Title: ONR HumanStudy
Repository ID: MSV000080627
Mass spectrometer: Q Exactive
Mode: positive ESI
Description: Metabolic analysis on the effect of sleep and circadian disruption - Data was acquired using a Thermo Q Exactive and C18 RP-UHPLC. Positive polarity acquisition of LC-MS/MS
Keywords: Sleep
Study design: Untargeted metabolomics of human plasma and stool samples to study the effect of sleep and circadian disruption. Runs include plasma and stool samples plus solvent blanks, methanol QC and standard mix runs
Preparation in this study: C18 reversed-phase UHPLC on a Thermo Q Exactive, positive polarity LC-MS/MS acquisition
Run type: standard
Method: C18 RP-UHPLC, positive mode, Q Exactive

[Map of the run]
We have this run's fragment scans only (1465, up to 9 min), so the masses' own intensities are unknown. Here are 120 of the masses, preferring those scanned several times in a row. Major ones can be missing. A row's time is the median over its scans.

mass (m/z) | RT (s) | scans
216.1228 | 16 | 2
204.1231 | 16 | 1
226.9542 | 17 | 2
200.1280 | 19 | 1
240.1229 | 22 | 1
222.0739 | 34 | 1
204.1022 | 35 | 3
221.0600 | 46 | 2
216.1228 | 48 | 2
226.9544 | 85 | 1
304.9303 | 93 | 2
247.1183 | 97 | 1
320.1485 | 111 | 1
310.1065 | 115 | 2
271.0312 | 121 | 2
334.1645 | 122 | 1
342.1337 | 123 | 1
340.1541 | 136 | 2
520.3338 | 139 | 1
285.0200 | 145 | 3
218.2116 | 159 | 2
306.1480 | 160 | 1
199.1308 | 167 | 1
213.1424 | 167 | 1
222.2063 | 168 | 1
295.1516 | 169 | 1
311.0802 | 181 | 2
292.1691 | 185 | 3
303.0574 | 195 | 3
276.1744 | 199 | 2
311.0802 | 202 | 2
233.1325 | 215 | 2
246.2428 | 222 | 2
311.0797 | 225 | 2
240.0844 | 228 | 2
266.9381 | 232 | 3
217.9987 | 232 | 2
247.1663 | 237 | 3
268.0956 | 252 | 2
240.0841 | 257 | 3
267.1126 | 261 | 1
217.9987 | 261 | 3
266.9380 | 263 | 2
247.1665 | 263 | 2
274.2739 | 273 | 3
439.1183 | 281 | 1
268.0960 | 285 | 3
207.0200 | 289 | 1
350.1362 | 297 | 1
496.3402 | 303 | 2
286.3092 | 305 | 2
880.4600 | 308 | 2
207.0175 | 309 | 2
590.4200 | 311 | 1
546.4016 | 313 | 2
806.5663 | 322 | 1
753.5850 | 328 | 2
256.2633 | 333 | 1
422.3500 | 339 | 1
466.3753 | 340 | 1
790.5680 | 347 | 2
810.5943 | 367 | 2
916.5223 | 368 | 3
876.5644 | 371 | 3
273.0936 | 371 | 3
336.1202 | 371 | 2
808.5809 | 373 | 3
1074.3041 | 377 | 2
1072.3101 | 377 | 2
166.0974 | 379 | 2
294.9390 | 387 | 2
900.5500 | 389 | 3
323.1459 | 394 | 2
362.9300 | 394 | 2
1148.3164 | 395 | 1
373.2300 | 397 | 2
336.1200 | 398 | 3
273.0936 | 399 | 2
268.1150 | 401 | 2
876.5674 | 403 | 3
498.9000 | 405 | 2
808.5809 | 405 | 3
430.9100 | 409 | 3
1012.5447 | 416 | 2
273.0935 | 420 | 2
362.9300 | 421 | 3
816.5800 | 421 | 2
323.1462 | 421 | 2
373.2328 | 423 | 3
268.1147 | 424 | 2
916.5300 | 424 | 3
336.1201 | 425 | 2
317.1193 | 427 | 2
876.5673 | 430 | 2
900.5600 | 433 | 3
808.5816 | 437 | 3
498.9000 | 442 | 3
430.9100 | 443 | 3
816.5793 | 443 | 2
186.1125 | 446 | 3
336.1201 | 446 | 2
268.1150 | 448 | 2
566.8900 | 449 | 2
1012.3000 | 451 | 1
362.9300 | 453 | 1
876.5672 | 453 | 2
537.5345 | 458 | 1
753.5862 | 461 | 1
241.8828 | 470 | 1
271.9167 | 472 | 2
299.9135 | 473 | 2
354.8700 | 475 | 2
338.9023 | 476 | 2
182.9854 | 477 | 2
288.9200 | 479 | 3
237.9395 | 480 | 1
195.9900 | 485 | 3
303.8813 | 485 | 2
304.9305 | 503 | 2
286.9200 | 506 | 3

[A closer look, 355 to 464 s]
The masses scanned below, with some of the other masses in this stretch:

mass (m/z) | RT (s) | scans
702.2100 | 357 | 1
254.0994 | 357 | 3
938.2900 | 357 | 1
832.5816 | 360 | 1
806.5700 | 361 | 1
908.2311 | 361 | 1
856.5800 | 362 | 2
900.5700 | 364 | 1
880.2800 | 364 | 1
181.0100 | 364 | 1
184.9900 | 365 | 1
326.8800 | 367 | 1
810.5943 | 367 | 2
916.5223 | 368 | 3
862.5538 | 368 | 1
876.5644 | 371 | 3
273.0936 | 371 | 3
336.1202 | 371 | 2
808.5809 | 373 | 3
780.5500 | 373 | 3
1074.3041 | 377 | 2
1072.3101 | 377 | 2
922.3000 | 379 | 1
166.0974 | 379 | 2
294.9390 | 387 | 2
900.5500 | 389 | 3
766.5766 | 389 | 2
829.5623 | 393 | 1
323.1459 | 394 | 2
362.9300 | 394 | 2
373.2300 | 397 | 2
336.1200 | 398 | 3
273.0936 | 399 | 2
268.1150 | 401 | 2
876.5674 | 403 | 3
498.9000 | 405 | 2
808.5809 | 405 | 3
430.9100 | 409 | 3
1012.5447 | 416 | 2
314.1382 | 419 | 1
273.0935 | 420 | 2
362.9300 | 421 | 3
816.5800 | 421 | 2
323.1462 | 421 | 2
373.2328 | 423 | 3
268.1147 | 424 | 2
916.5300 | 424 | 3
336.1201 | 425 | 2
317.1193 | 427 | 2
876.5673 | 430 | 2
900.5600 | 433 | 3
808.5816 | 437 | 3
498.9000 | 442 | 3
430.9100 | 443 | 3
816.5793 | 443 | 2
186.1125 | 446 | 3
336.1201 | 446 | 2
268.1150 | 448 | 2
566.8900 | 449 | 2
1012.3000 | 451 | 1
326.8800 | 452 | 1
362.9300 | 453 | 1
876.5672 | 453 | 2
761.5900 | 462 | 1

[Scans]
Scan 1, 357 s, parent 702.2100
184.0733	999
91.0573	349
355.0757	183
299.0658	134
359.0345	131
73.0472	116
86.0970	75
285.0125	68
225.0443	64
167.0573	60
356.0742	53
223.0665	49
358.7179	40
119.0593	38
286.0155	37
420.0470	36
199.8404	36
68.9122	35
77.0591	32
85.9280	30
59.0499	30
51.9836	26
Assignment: Likely siloxane background ion. A better scan would help confirm this. Estimated probability 0.93.

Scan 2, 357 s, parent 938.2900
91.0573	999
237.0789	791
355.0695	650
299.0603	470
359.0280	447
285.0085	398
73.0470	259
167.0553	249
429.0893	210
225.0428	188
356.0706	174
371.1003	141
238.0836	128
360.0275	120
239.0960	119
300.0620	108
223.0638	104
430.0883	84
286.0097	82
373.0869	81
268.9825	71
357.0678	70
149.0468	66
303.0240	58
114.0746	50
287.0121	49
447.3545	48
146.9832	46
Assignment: Likely siloxane background ion. Estimated probability 0.95.

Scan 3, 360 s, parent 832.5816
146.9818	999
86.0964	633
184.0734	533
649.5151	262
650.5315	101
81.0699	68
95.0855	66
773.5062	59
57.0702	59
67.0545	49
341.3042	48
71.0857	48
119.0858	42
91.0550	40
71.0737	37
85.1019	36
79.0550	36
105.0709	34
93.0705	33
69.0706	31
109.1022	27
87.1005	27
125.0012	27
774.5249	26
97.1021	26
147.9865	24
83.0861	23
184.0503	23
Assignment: Ion C46H84NNaO8P+, likely [M+Na]+ of C46H84NO8P; structure open. Estimated probability 0.84.
Peaks: 57.0702 C4H9+; 67.0545 C5H7+; 71.0857 C5H11+; 81.0699 C6H9+; 86.0964 C5H12N+; 91.0550 C7H7+; 95.0855 C7H11+; 119.0858 C9H11+; 146.9818 C2H5NaO4P+; 341.3042 C21H41O3+; 773.5062 C43H75NaO8P+ loss of C3H9N

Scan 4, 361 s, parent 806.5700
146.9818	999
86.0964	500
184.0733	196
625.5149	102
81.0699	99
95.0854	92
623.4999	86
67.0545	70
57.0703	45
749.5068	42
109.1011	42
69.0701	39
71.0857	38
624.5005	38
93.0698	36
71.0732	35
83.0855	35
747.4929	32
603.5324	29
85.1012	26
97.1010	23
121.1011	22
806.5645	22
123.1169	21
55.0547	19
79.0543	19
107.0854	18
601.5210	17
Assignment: Ion C44H82NNaO8P+, likely [M+Na]+ of C44H82NO8P; structure open. Estimated probability 0.82.
Peaks: 57.0703 C4H9+; 67.0545 C5H7+; 81.0699 C6H9+; 86.0964 C5H12N+; 95.0854 C7H11+; 109.1011 C8H13+; 146.9818 C2H5NaO4P+; 749.5068 C41H75NaO8P+ loss of C3H7N; 806.5645 C44H82NNaO8P+ (precursor)

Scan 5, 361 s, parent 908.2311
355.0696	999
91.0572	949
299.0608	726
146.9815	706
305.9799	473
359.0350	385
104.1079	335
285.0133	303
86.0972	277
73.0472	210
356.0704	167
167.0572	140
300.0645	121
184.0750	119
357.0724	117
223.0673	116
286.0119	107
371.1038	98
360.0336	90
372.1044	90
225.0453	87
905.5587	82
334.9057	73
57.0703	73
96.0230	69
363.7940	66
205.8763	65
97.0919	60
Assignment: No confident match or formula.

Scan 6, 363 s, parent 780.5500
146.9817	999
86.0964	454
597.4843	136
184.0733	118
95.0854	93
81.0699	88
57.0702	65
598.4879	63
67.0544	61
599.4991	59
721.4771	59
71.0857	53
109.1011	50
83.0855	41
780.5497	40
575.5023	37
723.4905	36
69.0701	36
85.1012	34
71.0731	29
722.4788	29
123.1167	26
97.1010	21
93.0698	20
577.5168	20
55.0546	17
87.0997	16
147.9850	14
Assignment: Ion C42H80NNaO8P+, likely [M+Na]+ of C42H80NO8P; structure open. Estimated probability 0.82.
Peaks: 57.0702 C4H9+; 67.0544 C5H7+; 71.0857 C5H11+; 81.0699 C6H9+; 83.0855 C6H11+; 86.0964 C5H12N+; 95.0854 C7H11+; 109.1011 C8H13+; 146.9817 C2H5NaO4P+; 599.4991 C37H68NaO4+; 721.4771 C39H71NaO8P+ loss of C3H9N; 780.5497 C42H80NNaO8P+ (precursor)

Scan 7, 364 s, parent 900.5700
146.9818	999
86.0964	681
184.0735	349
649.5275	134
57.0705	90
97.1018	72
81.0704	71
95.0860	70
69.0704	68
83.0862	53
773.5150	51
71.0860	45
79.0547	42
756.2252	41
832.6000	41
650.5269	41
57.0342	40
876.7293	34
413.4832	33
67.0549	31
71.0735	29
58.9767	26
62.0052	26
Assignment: Tentative composition C49H84NNaO10P+. Another ion of the same compound would help confirm this. Estimated probability 0.90.
Peaks: 57.0705 C4H9+; 69.0704 C5H9+; 71.0860 C5H11+; 79.0547 C6H7+; 81.0704 C6H9+; 83.0862 C6H11+; 86.0964 C5H12N+; 95.0860 C7H11+; 97.1018 C7H13+; 146.9818 C2H5NaO4P+

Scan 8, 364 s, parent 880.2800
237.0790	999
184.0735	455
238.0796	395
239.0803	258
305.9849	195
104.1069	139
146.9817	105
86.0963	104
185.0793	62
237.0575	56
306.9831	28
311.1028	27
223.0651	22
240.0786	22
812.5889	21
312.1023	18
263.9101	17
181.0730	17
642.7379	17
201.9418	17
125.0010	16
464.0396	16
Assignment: No confident match or formula.

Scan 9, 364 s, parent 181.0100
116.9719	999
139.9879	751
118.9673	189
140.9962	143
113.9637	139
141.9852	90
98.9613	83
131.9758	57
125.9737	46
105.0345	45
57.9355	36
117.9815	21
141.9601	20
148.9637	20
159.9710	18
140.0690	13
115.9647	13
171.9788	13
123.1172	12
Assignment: Likely inorganic or metal-containing ion. A better scan would help confirm this. Estimated probability 0.75.

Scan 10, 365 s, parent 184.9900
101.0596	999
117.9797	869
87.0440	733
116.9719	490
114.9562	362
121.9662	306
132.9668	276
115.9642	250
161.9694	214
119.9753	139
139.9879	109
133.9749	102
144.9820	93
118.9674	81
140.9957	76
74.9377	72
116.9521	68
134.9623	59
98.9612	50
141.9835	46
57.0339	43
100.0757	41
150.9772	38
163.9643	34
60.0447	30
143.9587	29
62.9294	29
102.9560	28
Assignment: Likely inorganic or metal-containing ion. Estimated probability 0.80.

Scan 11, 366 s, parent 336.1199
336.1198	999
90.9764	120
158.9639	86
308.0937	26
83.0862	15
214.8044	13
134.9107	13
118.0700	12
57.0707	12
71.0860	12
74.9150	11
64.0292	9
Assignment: Ion formula C18H19NNaO4+; adduct and structure open. Another ion of the same compound would help confirm this.

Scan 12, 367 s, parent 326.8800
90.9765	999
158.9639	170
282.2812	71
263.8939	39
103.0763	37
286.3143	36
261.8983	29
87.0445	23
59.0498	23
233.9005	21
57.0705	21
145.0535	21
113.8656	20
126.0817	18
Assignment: Likely inorganic or metal-containing ion. Estimated probability 0.80.

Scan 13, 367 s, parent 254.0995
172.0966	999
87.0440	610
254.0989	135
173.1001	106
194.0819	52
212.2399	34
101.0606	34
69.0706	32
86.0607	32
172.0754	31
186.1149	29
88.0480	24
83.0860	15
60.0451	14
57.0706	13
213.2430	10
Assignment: [M+Na]+ of C10H17NO5; best candidate, uncertain: 2-[acetyl(2-acetyloxyethyl)amino]ethyl acetate, CC(=O)OCCN(CCOC(C)=O)C(C)=O. Estimated probability 0.65.
Peaks: 87.0440 C4H7O2+; 172.0966 C8H14NO3+ loss of C2H3NaO2; 194.0819 C10H12NO3+; 254.0989 C10H17NNaO5+ (precursor)
Structure candidates for C10H17NO5 [M+Na]+, most likely first: 2-[acetyl(2-acetyloxyethyl)amino]ethyl acetate, CC(=O)OCCN(CCOC(C)=O)C(C)=O: 0.65; something else: 0.35

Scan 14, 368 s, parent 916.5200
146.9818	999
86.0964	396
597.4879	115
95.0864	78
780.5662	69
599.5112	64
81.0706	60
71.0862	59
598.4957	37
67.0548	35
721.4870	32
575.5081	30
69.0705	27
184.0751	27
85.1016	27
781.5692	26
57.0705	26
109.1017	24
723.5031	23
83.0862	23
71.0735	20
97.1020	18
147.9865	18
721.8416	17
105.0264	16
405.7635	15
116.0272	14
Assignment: Not annotated.

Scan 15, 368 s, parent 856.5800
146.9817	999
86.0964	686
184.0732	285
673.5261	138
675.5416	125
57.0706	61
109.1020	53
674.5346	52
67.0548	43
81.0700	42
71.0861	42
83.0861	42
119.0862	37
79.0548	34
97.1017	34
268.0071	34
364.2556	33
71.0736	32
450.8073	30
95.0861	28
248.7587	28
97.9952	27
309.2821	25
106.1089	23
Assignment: Likely the lipid PC 40:6 (C48H84NO8P, [M+Na]+). Estimated probability 0.90.
Peaks: 57.0706 C4H9+; 67.0548 C5H7+; 71.0861 C5H11+; 81.0700 C6H9+; 83.0861 C6H11+; 86.0964 C5H12N+; 109.1020 C8H13+; 146.9817 C2H5NaO4P+; 673.5261 C40H75NaO4P+

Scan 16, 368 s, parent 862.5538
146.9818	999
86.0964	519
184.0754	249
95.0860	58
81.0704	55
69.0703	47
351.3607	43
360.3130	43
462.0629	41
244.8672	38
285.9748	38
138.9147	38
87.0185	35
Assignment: Tentative composition C48H81NO10P+. Much of the strong signal is not assigned to this ion.

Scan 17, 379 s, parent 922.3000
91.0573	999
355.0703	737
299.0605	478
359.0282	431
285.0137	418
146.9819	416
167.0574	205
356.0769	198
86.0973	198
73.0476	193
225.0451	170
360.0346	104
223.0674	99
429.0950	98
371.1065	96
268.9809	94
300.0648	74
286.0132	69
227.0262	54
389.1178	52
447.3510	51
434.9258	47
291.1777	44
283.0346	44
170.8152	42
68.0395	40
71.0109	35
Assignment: Likely siloxane background ion. Estimated probability 0.95.

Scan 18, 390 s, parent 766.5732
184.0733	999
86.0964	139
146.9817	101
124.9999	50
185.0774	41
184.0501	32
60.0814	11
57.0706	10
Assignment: Ion formula C44H81NO7P+; adduct and structure open. Estimated probability 0.99. Likely class: Glycerophospholipids.
Peaks: 86.0964 C5H12N+; 124.9999 C2H6O4P+; 184.0733 C5H15NO4P+

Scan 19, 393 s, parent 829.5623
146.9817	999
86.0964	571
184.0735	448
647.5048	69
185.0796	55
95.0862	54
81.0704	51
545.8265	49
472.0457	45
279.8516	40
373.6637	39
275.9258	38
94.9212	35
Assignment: No annotation.

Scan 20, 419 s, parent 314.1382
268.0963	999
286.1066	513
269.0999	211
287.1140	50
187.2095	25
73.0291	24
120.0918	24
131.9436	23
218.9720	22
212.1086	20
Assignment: Ion formula C18H20NO4+; adduct and structure open. Estimated probability 1.00.
Peaks: 268.0963 C16H14NO3+ loss of C2H6O; 286.1066 C16H16NO4+ loss of C2H4

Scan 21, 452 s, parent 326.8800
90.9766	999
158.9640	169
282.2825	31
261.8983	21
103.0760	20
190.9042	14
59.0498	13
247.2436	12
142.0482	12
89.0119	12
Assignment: Likely inorganic or metal-containing ion. Estimated probability 0.80.

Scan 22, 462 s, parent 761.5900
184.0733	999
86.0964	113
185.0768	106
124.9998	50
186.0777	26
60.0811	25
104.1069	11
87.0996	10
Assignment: Likely the lipid PC 34:1 (C42H82NO8P, [M+H]+). What was isolated is the M+1 isotope of that ion. Estimated probability 0.72.

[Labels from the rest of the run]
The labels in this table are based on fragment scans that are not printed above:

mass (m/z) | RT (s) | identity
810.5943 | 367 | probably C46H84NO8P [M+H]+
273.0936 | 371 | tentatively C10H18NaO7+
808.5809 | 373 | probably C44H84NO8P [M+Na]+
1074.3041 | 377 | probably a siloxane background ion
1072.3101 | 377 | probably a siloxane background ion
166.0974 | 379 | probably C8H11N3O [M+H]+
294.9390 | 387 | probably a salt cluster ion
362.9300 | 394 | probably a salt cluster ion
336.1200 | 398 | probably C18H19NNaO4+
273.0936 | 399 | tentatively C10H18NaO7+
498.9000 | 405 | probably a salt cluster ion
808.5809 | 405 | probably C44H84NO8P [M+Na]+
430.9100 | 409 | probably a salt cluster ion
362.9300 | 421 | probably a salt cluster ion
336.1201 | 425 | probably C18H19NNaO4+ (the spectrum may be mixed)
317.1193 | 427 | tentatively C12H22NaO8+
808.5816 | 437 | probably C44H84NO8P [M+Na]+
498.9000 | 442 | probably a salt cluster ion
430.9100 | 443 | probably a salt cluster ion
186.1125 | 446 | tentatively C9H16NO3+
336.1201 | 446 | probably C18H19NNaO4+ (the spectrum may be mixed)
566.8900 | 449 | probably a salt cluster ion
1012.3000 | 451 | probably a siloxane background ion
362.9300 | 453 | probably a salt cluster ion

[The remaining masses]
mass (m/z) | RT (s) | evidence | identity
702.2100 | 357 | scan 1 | probably a siloxane background ion
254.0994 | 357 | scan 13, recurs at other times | tentatively 2-[acetyl(2-acetyloxyethyl)amino]ethyl acetate, C10H17NO5 [M+Na]+, usually a lab contaminant (perhaps background, or a peak's tail)
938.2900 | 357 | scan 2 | probably a siloxane background ion
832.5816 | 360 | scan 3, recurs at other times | probably C46H84NO8P [M+Na]+ (perhaps background, or a peak's tail)
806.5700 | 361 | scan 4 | probably C44H82NO8P [M+Na]+
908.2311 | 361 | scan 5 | unassigned
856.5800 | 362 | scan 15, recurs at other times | likely PC 40:6, C48H84NO8P [M+Na]+ (perhaps background, or a peak's tail)
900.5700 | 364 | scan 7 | tentatively C49H84NNaO10P+
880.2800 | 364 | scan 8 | unassigned
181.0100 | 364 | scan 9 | probably an inorganic or metal-containing ion
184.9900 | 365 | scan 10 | probably an inorganic or metal-containing ion
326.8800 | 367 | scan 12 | probably an inorganic or metal-containing ion
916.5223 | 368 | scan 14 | unassigned
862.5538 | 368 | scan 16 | tentatively C48H81NO10P+ (the spectrum may be mixed)
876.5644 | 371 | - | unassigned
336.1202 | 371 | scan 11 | probably C18H19NNaO4+
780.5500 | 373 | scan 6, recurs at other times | probably C42H80NO8P [M+Na]+ (perhaps background, or a peak's tail)
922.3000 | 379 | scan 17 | probably a siloxane background ion
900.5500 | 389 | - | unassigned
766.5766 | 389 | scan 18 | C44H81NO7P+
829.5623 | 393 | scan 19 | unassigned
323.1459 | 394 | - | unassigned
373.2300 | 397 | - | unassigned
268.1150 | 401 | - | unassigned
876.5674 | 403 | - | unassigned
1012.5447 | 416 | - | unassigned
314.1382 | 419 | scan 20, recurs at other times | C18H20NO4+ (perhaps background, or a peak's tail)
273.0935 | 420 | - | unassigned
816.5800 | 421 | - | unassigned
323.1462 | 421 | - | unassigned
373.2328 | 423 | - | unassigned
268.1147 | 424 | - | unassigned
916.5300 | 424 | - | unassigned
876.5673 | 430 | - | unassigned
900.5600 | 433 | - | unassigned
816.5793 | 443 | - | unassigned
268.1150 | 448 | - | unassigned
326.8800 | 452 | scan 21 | probably an inorganic or metal-containing ion
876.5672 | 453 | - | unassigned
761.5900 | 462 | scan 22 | perhaps an isotope peak of C42H83NO8P+